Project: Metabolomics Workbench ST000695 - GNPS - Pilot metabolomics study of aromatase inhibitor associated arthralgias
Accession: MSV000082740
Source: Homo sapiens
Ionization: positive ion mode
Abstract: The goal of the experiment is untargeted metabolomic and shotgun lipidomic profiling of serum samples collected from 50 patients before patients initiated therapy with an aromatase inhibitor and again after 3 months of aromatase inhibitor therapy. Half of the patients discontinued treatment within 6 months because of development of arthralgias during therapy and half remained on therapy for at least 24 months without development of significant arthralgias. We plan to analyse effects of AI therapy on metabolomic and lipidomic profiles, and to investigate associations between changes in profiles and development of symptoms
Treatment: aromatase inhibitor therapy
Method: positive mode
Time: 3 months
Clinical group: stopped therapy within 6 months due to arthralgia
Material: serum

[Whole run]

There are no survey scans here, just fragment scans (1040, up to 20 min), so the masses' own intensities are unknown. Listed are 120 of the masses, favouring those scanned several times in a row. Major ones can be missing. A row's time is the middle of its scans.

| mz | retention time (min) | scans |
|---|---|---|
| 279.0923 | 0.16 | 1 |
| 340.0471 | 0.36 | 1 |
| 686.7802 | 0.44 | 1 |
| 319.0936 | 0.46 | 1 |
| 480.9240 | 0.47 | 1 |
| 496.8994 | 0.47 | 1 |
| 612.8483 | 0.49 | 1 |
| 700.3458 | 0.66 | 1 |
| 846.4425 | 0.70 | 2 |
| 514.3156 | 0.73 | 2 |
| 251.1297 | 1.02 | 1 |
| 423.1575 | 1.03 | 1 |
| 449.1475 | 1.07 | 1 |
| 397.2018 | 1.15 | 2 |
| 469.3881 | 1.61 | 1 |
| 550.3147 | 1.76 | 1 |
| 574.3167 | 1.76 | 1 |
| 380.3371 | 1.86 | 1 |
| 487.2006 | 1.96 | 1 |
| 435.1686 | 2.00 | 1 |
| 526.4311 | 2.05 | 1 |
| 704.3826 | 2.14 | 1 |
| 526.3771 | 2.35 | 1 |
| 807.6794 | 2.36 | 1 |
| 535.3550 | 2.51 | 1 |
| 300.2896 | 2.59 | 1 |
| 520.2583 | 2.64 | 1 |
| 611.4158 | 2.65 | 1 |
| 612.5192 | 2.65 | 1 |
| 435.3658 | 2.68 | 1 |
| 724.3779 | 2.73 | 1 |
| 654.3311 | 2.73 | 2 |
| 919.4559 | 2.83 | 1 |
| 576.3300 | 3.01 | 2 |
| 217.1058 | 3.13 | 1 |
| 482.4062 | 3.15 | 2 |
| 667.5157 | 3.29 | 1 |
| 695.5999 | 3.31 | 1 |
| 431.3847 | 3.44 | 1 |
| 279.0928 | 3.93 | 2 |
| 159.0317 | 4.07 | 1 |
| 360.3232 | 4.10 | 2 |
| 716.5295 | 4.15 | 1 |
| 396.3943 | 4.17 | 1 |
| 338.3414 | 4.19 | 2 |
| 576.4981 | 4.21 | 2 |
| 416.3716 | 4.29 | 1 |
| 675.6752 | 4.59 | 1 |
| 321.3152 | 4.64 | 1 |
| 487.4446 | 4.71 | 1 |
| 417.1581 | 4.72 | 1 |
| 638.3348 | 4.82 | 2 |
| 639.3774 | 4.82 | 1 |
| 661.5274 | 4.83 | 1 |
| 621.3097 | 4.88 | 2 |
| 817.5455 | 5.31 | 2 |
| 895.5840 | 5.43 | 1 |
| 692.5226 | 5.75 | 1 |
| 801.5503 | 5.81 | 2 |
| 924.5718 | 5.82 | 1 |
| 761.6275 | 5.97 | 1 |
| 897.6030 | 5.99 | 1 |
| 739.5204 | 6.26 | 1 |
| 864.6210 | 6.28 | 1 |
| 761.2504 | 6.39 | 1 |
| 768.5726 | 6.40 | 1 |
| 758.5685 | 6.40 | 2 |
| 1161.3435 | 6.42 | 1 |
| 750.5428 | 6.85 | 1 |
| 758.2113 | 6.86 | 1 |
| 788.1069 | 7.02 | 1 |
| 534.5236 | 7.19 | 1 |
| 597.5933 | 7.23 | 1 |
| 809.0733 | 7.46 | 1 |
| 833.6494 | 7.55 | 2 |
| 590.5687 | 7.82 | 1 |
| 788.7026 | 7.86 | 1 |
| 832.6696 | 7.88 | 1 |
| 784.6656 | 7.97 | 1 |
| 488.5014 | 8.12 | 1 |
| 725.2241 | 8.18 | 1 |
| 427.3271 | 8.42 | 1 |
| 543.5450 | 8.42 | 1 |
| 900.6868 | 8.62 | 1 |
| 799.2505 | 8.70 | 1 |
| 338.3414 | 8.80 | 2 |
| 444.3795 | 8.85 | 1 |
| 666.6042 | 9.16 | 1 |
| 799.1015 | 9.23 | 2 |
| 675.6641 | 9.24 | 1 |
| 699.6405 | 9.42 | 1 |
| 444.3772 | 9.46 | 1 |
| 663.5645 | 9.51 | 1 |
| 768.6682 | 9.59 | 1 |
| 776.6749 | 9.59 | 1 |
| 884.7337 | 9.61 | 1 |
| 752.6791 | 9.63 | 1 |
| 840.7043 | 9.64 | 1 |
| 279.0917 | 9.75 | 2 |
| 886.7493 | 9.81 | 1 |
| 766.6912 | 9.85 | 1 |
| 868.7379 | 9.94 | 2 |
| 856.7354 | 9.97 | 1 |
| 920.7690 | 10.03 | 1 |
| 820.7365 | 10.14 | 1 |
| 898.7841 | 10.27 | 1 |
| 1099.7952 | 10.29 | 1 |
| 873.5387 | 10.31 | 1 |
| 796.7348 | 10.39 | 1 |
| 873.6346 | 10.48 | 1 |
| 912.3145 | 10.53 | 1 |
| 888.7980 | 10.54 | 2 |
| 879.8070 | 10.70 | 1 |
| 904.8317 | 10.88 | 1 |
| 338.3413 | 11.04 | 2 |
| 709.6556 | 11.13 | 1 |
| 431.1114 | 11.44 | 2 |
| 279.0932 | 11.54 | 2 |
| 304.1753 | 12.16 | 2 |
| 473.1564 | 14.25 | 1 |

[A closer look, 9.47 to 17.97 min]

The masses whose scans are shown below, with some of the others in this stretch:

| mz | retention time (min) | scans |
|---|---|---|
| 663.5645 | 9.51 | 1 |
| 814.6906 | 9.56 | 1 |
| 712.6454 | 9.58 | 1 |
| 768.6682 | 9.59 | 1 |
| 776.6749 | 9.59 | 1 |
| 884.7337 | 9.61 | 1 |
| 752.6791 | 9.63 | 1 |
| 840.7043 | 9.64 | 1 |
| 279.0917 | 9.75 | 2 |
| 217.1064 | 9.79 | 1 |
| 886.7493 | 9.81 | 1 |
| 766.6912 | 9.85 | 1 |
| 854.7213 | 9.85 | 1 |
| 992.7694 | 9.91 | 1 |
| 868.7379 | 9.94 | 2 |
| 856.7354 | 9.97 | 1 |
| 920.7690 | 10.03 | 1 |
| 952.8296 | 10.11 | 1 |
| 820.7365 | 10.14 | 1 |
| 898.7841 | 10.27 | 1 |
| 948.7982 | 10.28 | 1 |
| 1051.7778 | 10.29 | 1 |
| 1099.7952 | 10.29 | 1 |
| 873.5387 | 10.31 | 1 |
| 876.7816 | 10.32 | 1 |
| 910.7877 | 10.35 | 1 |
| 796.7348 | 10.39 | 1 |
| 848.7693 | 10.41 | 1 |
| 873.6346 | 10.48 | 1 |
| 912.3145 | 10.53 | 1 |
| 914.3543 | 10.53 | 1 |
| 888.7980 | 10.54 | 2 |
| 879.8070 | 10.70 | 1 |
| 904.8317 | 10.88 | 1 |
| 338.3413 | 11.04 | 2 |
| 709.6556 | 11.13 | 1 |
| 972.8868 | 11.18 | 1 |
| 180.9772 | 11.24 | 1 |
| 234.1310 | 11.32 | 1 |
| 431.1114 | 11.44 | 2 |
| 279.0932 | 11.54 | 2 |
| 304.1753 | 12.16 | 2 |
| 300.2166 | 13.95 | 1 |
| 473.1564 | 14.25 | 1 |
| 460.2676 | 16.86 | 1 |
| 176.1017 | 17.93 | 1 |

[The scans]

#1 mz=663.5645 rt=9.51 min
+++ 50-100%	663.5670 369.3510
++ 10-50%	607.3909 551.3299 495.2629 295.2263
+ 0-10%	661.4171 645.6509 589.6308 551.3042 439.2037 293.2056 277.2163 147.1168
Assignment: Likely formula C45H74O3 ([M+H]+, ion C45H75O3+).

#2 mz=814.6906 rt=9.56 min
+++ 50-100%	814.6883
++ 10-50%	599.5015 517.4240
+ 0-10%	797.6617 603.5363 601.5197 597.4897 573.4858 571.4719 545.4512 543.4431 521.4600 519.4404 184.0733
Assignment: Formula only (level 4): ion C51H92NO6+; adduct uncertain.
Peak assignments: 814.6883 = precursor; 797.6617 = C51H89O6+; 603.5363 = C39H71O4+; 601.5197 = C39H69O4+; 599.5015 = C39H67O4+; 597.4897 = C39H65O4+; 573.4858 = C37H65O4+; 571.4719 = C37H63O4+; 543.4431 = C35H59O4+; 519.4404 = C33H59O4+; 517.4240 = C33H57O4+

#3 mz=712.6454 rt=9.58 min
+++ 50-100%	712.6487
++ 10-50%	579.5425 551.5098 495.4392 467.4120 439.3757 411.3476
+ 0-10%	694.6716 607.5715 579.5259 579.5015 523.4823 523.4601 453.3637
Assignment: The ion is C43H86NO6+. (p = 1.00).
Peak assignments: 712.6487 = precursor; 607.5715 = C42H73NO+•; 579.5425 = C40H69NO+•; 495.4392 = C31H59O4+; 467.4120 = C29H55O4+; 439.3757 = C27H51O4+; 411.3476 = C25H47O4+

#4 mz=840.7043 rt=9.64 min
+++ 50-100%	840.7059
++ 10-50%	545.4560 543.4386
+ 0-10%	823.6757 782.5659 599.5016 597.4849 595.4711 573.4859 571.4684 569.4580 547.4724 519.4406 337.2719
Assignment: The ion is C53H94NO6+. (p = 0.95).
Peak assignments: 840.7059 = precursor; 599.5016 = C39H67O4+; 597.4849 = C39H65O4+; 595.4711 = C39H63O4+; 573.4859 = C37H65O4+; 569.4580 = C37H61O4+; 547.4724 = C35H63O4+; 545.4560 = C35H61O4+; 543.4386 = C35H59O4+; 519.4406 = C33H59O4+; 337.2719 = C21H37O3+

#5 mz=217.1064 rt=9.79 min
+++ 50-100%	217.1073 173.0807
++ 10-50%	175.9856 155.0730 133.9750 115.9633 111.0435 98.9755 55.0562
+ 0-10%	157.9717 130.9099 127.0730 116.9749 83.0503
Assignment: Best ion formula, uncertain: C10H17O5+. This spectrum alone may not be enough to confirm it.

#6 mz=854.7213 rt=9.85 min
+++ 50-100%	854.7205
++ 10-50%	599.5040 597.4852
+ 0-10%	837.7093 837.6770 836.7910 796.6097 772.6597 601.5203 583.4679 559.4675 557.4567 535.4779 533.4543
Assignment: The ion is C54H96NO6+. (p = 0.98). Likely class: Glycerolipids.
Peak assignments: 854.7205 = precursor; 772.6597 = C52H86NO3+; 601.5203 = C39H69O4+; 599.5040 = C39H67O4+; 597.4852 = C39H65O4+; 557.4567 = C36H61O4+; 535.4779 = C37H61NO+•; 533.4543 = C34H61O4+

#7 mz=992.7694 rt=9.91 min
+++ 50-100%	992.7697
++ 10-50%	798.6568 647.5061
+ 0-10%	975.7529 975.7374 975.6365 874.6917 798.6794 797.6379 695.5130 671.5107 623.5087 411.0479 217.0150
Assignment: The ion is C65H102NO6+. (p = 1.00). Likely class: Glycerolipids.
Peak assignments: 992.7697 = precursor; 798.6794 = C54H88NO3+; 797.6379 = C53H83NO4+•; 695.5130 = C43H69NO6+•; 647.5061 = C43H67O4+

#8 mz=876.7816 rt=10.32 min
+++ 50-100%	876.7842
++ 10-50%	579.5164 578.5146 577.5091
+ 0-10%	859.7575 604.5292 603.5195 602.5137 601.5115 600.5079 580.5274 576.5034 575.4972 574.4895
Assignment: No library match. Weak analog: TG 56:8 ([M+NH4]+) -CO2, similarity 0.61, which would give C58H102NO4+. No confident formula. Mass differences fit NH3 to 859.7575.

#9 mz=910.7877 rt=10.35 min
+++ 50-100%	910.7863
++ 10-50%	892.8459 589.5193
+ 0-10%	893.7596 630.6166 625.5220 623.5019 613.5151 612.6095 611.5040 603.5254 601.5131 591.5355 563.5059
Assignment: The ion is C58H104NO6+. (p = 0.99). Likely class: Glycerolipids.
Peak assignments: 910.7863 = precursor; 893.7596 = C58H101O6+; 630.6166 = C42H80NO2+; 625.5220 = C41H69O4+; 623.5019 = C41H67O4+; 612.6095 = C42H78NO+; 611.5040 = C40H67O4+; 591.5355 = C38H71O4+; 589.5193 = C38H69O4+; 563.5059 = C36H67O4+

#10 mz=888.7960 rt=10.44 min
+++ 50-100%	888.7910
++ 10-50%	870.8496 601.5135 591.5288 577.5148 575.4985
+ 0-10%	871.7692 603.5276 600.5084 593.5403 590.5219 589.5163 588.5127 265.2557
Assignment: Formula only (level 4): ion C56H106NO6+; adduct uncertain.
Peak assignments: 600.5084 = C39H68O4+•; 589.5163 = C38H69O4+; 588.5127 = C38H68O4+•

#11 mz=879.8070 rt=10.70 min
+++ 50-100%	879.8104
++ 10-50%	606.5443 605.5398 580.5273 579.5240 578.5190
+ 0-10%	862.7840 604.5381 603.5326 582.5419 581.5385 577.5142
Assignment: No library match. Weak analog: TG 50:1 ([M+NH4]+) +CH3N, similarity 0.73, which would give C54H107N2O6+. No confident formula.

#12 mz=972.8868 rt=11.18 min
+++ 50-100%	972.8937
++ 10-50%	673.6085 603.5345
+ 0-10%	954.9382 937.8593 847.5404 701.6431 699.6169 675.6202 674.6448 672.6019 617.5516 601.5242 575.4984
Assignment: Best ion formula, uncertain: C62H118NO6+.

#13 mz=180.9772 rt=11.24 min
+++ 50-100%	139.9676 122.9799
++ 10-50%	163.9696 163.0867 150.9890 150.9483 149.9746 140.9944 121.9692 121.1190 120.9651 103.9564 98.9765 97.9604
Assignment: Likely inorganic or metal-containing ion. (p = 0.80)

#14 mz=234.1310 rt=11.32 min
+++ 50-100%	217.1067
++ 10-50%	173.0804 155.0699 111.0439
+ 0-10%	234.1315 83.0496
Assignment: Likely Lactone G (AA-DEG), O=C1CCCCC(=O)OCCOCCO1 or a close isomer (C10H16O5, [M+NH4]+). (p = 0.83).
Peak assignments: 234.1315 = precursor; 217.1067 = C10H17O5+; 173.0804 = C8H13O4+; 155.0699 = C8H11O3+; 111.0439 = C6H7O2+; 83.0496 = C5H7O+
Possible structures for C10H16O5 [M+NH4]+ (probability): Lactone G (AA-DEG), O=C1CCCCC(=O)OCCOCCO1 43%; other 57%

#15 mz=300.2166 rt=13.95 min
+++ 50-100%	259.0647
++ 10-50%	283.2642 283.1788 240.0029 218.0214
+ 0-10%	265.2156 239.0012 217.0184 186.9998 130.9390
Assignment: Best ion formula, uncertain: C16H30NO4+. Some main peaks are unassigned, so the spectrum may be mixed.

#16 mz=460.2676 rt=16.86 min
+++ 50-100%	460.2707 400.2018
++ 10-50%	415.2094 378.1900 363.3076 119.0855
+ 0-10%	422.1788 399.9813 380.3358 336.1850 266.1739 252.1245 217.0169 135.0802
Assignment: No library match. No confident formula. Mass differences fit C2H7N to 415.2094. By mass alone: 119.0855 C9H11+.

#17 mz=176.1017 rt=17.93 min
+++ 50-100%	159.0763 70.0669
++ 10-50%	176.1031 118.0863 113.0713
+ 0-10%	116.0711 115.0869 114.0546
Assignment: Likely formula C6H13N3O3 ([M+H]+, ion C6H14N3O3+). (p = 0.89).
Peak assignments: 176.1031 = precursor; 159.0763 = C6H11N2O3+; 118.0863 = C5H12NO2+; 116.0711 = C5H10NO2+; 115.0869 = C5H11N2O+; 114.0546 = C5H8NO2+; 113.0713 = C5H9N2O+
Possible structures for C6H13N3O3 [M+H]+ (probability): Citrulline, NC(=O)NCCCC(N)C(=O)O 11%; (4,5-diamino-5-oxopentyl)carbamic acid, NC(=O)C(N)CCCNC(=O)O 5%; other 84%

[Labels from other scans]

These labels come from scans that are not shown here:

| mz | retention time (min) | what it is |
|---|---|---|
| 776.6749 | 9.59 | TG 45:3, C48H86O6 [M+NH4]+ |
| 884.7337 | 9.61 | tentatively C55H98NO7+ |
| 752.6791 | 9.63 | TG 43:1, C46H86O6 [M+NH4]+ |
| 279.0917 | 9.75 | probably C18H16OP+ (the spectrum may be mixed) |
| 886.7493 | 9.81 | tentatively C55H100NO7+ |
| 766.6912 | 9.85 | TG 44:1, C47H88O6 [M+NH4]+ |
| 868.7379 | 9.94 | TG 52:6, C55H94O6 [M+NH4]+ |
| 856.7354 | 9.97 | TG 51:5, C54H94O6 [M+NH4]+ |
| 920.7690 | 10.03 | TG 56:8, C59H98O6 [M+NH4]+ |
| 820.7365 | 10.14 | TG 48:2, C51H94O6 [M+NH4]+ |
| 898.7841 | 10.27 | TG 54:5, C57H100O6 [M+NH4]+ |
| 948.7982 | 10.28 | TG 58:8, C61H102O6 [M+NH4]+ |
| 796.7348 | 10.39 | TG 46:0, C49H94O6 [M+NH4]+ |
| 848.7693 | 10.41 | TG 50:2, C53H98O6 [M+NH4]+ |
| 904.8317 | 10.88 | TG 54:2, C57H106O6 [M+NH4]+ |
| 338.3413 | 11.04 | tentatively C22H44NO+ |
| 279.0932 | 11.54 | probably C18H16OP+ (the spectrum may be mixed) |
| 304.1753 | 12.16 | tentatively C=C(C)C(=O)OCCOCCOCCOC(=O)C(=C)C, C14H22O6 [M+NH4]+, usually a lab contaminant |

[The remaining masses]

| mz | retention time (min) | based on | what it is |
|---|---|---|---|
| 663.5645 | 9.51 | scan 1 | probably C45H74O3 [M+H]+ |
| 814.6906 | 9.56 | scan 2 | C51H92NO6+ |
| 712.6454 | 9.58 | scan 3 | C43H86NO6+ |
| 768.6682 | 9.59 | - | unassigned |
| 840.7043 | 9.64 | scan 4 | C53H94NO6+ |
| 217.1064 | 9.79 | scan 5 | tentatively C10H17O5+ |
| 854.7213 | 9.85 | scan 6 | C54H96NO6+ |
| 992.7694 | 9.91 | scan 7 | C65H102NO6+ |
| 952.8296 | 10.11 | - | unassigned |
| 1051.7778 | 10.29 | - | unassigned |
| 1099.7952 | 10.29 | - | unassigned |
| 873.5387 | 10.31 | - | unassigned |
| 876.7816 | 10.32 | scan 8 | unassigned |
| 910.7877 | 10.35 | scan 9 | C58H104NO6+ |
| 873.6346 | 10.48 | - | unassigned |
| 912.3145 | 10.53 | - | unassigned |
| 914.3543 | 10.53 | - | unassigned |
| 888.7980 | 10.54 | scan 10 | C56H106NO6+ |
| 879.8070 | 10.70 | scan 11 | unassigned |
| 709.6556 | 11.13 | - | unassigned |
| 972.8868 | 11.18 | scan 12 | tentatively C62H118NO6+ |
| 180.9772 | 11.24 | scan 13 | probably an inorganic or metal-containing ion |
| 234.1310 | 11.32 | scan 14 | likely Lactone G (AA-DEG) or an isomer, C10H16O5 [M+NH4]+, usually a lab contaminant |
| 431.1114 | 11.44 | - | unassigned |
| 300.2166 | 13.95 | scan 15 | tentatively C16H30NO4+ (the spectrum may be mixed) |
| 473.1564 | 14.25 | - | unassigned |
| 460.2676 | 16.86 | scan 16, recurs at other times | unassigned (perhaps background, or a peak's tail) |
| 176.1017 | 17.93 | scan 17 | probably C6H13N3O3 [M+H]+ |